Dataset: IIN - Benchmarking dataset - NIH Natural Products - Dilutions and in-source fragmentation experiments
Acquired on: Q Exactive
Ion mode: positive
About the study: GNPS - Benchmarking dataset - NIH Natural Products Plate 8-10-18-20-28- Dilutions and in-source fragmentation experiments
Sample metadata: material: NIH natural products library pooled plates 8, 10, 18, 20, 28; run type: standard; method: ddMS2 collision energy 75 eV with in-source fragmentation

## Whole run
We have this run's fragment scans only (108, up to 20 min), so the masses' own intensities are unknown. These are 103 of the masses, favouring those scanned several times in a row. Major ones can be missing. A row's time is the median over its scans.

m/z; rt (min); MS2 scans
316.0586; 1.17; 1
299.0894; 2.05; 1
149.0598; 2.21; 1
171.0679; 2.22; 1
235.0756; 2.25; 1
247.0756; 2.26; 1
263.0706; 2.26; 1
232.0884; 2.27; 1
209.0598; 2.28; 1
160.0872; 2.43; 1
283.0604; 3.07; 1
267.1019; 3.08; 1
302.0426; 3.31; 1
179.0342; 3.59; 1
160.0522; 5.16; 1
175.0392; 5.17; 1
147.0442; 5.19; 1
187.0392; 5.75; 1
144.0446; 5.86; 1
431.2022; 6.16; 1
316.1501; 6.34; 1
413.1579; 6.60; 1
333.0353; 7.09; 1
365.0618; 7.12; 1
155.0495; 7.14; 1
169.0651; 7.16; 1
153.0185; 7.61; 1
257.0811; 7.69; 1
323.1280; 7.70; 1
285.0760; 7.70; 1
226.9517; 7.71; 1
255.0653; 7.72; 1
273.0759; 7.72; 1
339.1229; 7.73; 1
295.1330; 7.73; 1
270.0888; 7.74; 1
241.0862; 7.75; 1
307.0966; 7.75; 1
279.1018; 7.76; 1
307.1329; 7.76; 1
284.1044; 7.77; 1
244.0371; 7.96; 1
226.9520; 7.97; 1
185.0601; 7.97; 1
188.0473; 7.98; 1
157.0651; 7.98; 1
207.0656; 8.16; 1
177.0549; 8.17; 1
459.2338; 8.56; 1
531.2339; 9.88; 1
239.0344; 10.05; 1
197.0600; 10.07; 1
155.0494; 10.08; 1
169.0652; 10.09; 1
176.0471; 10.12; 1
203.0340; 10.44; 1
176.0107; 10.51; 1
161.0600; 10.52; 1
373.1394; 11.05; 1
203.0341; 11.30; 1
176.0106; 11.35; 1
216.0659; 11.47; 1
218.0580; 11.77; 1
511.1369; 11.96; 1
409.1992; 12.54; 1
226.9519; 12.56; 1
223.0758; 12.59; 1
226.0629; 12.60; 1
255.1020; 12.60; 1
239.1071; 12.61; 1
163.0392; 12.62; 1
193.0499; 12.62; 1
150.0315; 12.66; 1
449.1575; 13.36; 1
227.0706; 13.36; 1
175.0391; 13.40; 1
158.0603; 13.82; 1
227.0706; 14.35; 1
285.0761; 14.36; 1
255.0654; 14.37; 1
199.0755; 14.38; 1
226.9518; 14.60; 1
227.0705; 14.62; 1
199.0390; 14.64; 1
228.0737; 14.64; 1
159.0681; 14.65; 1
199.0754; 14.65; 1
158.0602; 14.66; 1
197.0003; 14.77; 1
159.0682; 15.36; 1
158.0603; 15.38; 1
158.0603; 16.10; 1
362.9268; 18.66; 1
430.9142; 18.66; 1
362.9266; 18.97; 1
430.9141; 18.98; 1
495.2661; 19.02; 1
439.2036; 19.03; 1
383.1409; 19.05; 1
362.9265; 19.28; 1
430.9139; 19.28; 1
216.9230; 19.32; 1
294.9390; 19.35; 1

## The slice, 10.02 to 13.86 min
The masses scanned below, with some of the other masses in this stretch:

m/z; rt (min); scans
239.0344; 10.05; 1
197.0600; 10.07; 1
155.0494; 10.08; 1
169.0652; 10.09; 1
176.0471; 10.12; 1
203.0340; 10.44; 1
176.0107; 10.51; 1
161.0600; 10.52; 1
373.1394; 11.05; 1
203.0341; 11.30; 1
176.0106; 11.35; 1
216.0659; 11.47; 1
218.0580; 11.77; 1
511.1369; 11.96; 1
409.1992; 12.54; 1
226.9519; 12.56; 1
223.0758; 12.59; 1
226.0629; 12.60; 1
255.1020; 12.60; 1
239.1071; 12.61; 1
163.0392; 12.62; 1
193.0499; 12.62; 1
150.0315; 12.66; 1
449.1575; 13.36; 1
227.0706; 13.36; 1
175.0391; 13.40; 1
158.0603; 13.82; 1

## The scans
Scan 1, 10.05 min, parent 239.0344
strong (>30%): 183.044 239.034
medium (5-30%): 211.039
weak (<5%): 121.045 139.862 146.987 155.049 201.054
Best ion formula, uncertain: C14H7O4+.
Peak assignments: 155.049 C11H7O+ (C3O3 lost) | 183.044 C12H7O2+ (C2O2 lost) | 211.039 C13H7O3+ (CO lost) | 239.034 precursor
Possible structures (probability): 5% phenanthrene-1,2,3,4-tetrone, O=c1c(=O)c(=O)c2c(ccc3ccccc32)c1=O as [M+H]+ | 5% 5-[4-(6-oxopyran-3-yl)buta-1,3-diynyl]pyran-2-one, O=c1ccc(C#CC#Cc2ccc(=O)oc2)co1 as [M+H]+ | 4% Anthragallol, O=C1c2ccccc2C(=O)c2c1cc(O)c(O)c2O as [M+H-H2O]+ | 86% other

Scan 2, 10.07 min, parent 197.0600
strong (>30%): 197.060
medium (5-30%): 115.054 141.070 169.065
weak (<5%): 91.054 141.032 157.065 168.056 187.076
Ion formula C13H9O2+; adduct and structure open.
Peak assignments: 115.054 C9H7+ (C4H2O2 lost) | 141.070 C11H9+ (C2O2 lost) | 169.065 C12H9O+ (CO lost) | 197.060 precursor

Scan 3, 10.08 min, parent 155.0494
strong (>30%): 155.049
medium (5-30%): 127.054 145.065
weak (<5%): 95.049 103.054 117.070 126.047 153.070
Best ion formula, uncertain: C11H7O+.

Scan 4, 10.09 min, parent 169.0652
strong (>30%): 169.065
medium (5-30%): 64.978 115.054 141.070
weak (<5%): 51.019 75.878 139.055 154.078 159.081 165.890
Best ion formula, uncertain: C12H9O+.
Peak assignments: 115.054 C9H7+ (C3H2O lost) | 139.055 C11H7+ (CH2O lost) | 141.070 C11H9+ (CO lost) | 169.065 precursor

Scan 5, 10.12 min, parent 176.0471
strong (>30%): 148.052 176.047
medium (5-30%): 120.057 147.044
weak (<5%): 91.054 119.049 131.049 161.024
Losses from the precursor: CO to 148.052. Formula candidates: C6H11NO3P+ 0.46; C7H11ClNO2+ 0.27. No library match.

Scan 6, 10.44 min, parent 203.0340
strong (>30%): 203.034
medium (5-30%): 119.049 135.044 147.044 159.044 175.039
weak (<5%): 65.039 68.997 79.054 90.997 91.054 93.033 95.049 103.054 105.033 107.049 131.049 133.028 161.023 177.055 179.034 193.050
Ion formula C11H7O4+; adduct and structure open.
Peak assignments: 68.997 C3HO2+ (C8H6O2 lost) | 103.054 C8H7+ (C3O4 lost) | 105.033 C7H5O+ (C4H2O3 lost) | 119.049 C8H7O+ (C3O3 lost) | 131.049 C9H7O+ (C2O3 lost) | 133.028 C8H5O2+ (C3H2O2 lost) | 147.044 C9H7O2+ (C2O2 lost) | 159.044 C10H7O2+ (CO2 lost) | 161.023 C9H5O3+ (C2H2O lost) | 175.039 C10H7O3+ (CO lost) | 203.034 precursor

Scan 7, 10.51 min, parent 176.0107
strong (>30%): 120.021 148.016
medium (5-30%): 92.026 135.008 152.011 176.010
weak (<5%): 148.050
Losses from the precursor: CO to 148.016. Formula candidates: C5H7NO4P+ 0.47; C6H7ClNO3+ 0.08. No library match.

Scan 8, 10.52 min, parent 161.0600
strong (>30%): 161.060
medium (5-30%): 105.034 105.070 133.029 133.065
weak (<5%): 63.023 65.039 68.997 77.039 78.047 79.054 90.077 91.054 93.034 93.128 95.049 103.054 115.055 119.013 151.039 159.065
Ion formula C10H9O2+; adduct and structure open.
Peak assignments: 63.023 C5H3+ (C5H6O2 lost) | 65.039 C5H5+ (C5H4O2 lost) | 68.997 C3HO2+ (C7H8 lost) | 77.039 C6H5+ (C4H4O2 lost) | 79.054 C6H7+ (C4H2O2 lost) | 91.054 C7H7+ (C3H2O2 lost) | 93.034 C6H5O+ (C4H4O lost) | 95.049 C6H7O+ (C4H2O lost) | 103.054 C8H7+ (C2H2O2 lost) | 105.034 C7H5O+ (C3H4O lost) | 105.070 C8H9+ (C2O2 lost) | 115.055 C9H7+ (CH2O2 lost) | 133.029 C8H5O2+ (C2H4 lost) | 133.065 C9H9O+ (CO lost) | 161.060 precursor
Possible structures for C10H8O2 [M+H]+ (probability): 10% 2-methylchromen-4-one, Cc1cc(=O)c2ccccc2o1 | 3% Methylchromone, Cc1coc2ccccc2c1=O | 87% other

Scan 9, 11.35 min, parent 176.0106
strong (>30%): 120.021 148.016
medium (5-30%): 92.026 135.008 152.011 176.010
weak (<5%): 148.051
Losses from the precursor: CO to 148.016. Formula candidates: C5H7NO4P+ 0.47. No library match.

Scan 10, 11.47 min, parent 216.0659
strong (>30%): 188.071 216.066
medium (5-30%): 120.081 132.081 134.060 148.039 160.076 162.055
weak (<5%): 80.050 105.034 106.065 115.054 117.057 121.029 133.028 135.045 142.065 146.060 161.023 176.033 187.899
Best ion formula, uncertain: C12H10NO3+.
Peak assignments: 80.050 C5H6N+ (C7H4O3 lost) | 105.034 C7H5O+ (C5H5NO2 lost) | 115.054 C9H7+ (C3H3NO3 lost) | 121.029 C7H5O2+ (C5H5NO lost) | 132.081 C9H10N+ (C3O3 lost) | 133.028 C8H5O2+ (C4H5NO lost) | 134.060 C8H8NO+ (C4H2O2 lost) | 135.045 C8H7O2+ (C4H3NO lost) | 142.065 C10H8N+ (C2H2O3 lost) | 146.060 C9H8NO+ (C3H2O2 lost) | 148.039 C8H6NO2+ (C4H4O lost) | 160.076 C10H10NO+ (C2O2 lost) | 161.023 C9H5O3+ (C3H5N lost) | 162.055 C9H8NO2+ (C3H2O lost) | 176.033 C9H6NO3+ (C3H4 lost) | 188.071 C11H10NO2+ (CO lost) | 216.066 precursor
Possible structures for C12H9NO3 [M+H]+ (probability): 6% 2-(aziridin-1-yl)-8-hydroxynaphthalene-1,4-dione, O=C1C=C(N2CC2)C(=O)c2c(O)cccc21 | 4% 2-(aziridin-1-yl)-5-hydroxynaphthalene-1,4-dione, O=C1C(N2CC2)=CC(=O)c2c(O)cccc21 | 4% CC1=Nc2c(c3ccccc3oc2=O)OC1 (in silico) | 86% other

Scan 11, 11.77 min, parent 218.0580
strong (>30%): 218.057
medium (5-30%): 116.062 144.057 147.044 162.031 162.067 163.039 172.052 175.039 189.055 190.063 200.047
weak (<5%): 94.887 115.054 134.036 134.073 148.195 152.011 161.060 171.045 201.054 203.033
Probably not a sample metabolite as such: calcium adduct ion, CaC6H14N2O4+.

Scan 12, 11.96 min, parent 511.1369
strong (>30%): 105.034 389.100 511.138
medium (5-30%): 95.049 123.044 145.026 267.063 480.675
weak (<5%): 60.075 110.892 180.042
Ion C28H24NaO8+, likely [M+Na]+ of C28H24O8; structure open. Likely class: Benzene and substituted derivatives.
Peak assignments: 95.049 C6H7O+ | 105.034 C7H5O+ | 123.044 C7H7O2+ | 145.026 C7H6NaO2+ | 267.063 C14H12NaO4+ | 389.100 C21H18NaO6+ (C7H6O2 lost) | 511.138 precursor
Possible structures for C28H24O8 [M+Na]+ (probability): 23% O=C(OCC1=CC(OC(=O)c2ccccc2)C(O)C(OC(=O)c2ccccc2)C1O)c1ccccc1 | 12% O=C(OCC1=CC(O)C(O)C(OC(=O)c2ccccc2)C1OC(=O)c1ccccc1)c1ccccc1 | 9% O=C(OCC1=CC(OC(=O)c2ccccc2)C(OC(=O)c2ccccc2)C(O)C1O)c1ccccc1 | 3% O=C(OCC(OC(=O)c1ccccc1)C1C(=O)CC(O)C1OC(=O)c1ccccc1)c1ccccc1 | 53% other

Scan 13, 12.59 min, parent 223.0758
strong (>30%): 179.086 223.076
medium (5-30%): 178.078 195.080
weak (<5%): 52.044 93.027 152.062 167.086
Ion C15H11O2+, likely [M+H]+ of C15H10O2; structure open.
Peak assignments: 167.086 C13H11+ (C2O2 lost) | 178.078 C14H10+• | 179.086 C14H11+ (CO2 lost) | 195.080 C14H11O+ (CO lost) | 223.076 precursor
Possible structures for C15H10O2 [M+H]+ (probability): 7% 6-phenylchromen-2-one, O=c1ccc2cc(-c3ccccc3)ccc2o1 | 6% 3-Phenylcoumarin, O=c1oc2ccccc2cc1-c1ccccc1 | 87% other

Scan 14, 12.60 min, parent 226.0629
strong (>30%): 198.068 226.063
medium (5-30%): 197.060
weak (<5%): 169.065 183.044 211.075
Best ion formula, uncertain: C11H13ClNO2+.
Peak assignments: 197.060 C10H12ClNO+• | 198.068 C10H13ClNO+ (CO lost) | 226.063 precursor

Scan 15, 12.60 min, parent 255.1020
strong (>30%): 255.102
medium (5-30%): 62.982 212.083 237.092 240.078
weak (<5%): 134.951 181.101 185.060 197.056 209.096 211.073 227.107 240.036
Ion C16H15O3+, likely [M+H]+ of C16H14O3; structure open.
Peak assignments: 181.101 C14H13+ (C2H2O3 lost) | 185.060 C12H9O2+ (C4H6O lost) | 209.096 C15H13O+ (CH2O2 lost) | 212.083 C14H12O2+• | 227.107 C15H15O2+ (CO lost) | 237.092 C16H13O2+ (H2O lost) | 240.078 C15H12O3+• | 255.102 precursor
Possible structures (probability): 8% Eleutherin, COc1cccc2c1C(=O)C1=C(CC(C)OC1C)C2=O as [M+H-H2O]+ | 5% 5-methoxy-1-methyl-1,4-dihydroanthracene-9,10-dione, COc1cccc2c1C(=O)C1=C(C2=O)C(C)C=CC1 as [M+H]+ | 3% 8-hydroxy-1,3,7-trimethylbenzo[c]chromen-6-one, Cc1cc(C)c2c(c1)oc(=O)c1c(C)c(O)ccc12 as [M+H]+ | 84% other

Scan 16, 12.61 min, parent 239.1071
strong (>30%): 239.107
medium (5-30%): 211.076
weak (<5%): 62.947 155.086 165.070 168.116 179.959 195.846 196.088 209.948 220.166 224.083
Best ion formula, uncertain: C16H15O2+.
Peak assignments: 155.086 C12H11+ (C4H4O2 lost) | 165.070 C13H9+ (C3H6O2 lost) | 196.088 C14H12O+• | 211.076 C14H11O2+ (C2H4 lost) | 224.083 C15H12O2+• | 239.107 precursor

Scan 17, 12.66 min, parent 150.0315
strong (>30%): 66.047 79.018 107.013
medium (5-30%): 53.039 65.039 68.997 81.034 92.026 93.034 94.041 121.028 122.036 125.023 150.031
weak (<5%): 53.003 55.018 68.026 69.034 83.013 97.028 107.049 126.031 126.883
Losses from the precursor: CO to 122.036. Fragments with one fitting formula: 93.034 C6H5O+, 81.034 C5H5O+, 79.018 C5H3O+, 53.039 C4H5+. Formula candidates: C4H9NO3P+ 0.10. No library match.

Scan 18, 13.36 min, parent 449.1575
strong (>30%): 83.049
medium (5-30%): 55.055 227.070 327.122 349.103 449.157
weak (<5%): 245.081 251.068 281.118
Ion C24H26NaO7+, likely [M+Na]+ of C24H26O7; structure open. Likely class: Coumarins and derivatives.
Peak assignments: 55.055 C4H7+ | 83.049 C5H7O+ | 227.070 C14H11O3+ | 327.122 C19H19O5+ (C5H7NaO2 lost) | 349.103 C19H18NaO5+ (C5H8O2 lost) | 449.157 precursor
Possible structures for C24H26O7 [M+Na]+ (probability): 17% CC=C(C)C(=O)OC1c2c(ccc3ccc(=O)oc23)OC(C)(C)C1OC(=O)C(C)=CC | 13% CC(C)=CC(=O)OC1c2c(ccc3ccc(=O)oc23)OC(C)(C)C1OC(=O)C=C(C)C | 10% Calipteryxin, CC=C(C)C(=O)OC1C(OC(=O)C=C(C)C)c2c(ccc3ccc(=O)oc23)OC1(C)C | 4% Decursidin, CC(C)=CC(=O)OC1c2cc3ccc(=O)oc3cc2OC(C)(C)C1OC(=O)C=C(C)C | 4% CCC=CC(=O)OC1c2c(ccc3ccc(=O)oc23)OC(C)(C)C1OC(=O)C=CCC | 52% other

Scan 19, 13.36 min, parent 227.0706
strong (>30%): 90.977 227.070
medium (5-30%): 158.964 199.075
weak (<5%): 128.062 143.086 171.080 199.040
Ion formula C14H11O3+; adduct and structure open.

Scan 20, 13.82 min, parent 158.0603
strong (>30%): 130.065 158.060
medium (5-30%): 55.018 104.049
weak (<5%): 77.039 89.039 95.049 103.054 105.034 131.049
Ion formula C10H8NO+; adduct and structure open.
Peak assignments: 55.018 C3H3O+ (C7H5N lost) | 103.054 C8H7+ (C2HNO lost) | 104.049 C7H6N+ (C3H2O lost) | 130.065 C9H8N+ (CO lost) | 131.049 C9H7O+ (HCN lost) | 158.060 precursor

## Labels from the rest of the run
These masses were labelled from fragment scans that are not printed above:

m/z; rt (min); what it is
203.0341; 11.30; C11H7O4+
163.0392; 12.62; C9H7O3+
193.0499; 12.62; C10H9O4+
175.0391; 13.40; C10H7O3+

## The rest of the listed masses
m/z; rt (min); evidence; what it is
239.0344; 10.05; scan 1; tentatively C14H7O4+
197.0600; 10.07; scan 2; C13H9O2+
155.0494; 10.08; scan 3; tentatively C11H7O+
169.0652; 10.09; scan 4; tentatively C12H9O+
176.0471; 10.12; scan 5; unknown
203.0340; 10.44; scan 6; C11H7O4+
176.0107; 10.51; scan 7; unknown
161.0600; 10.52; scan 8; C10H9O2+
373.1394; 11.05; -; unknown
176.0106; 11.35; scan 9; unknown
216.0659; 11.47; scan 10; tentatively C12H10NO3+
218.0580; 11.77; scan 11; probably a calcium adduct ion
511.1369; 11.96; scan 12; probably C28H24O8 [M+Na]+
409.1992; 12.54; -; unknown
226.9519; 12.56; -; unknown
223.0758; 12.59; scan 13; probably C15H10O2 [M+H]+
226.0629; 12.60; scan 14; tentatively C11H13ClNO2+
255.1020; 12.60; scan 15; probably C16H14O3 [M+H]+
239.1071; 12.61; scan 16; tentatively C16H15O2+
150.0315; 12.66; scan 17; unknown
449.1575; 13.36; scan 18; probably C24H26O7 [M+Na]+
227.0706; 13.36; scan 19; probably C14H11O3+
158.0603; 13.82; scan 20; C10H8NO+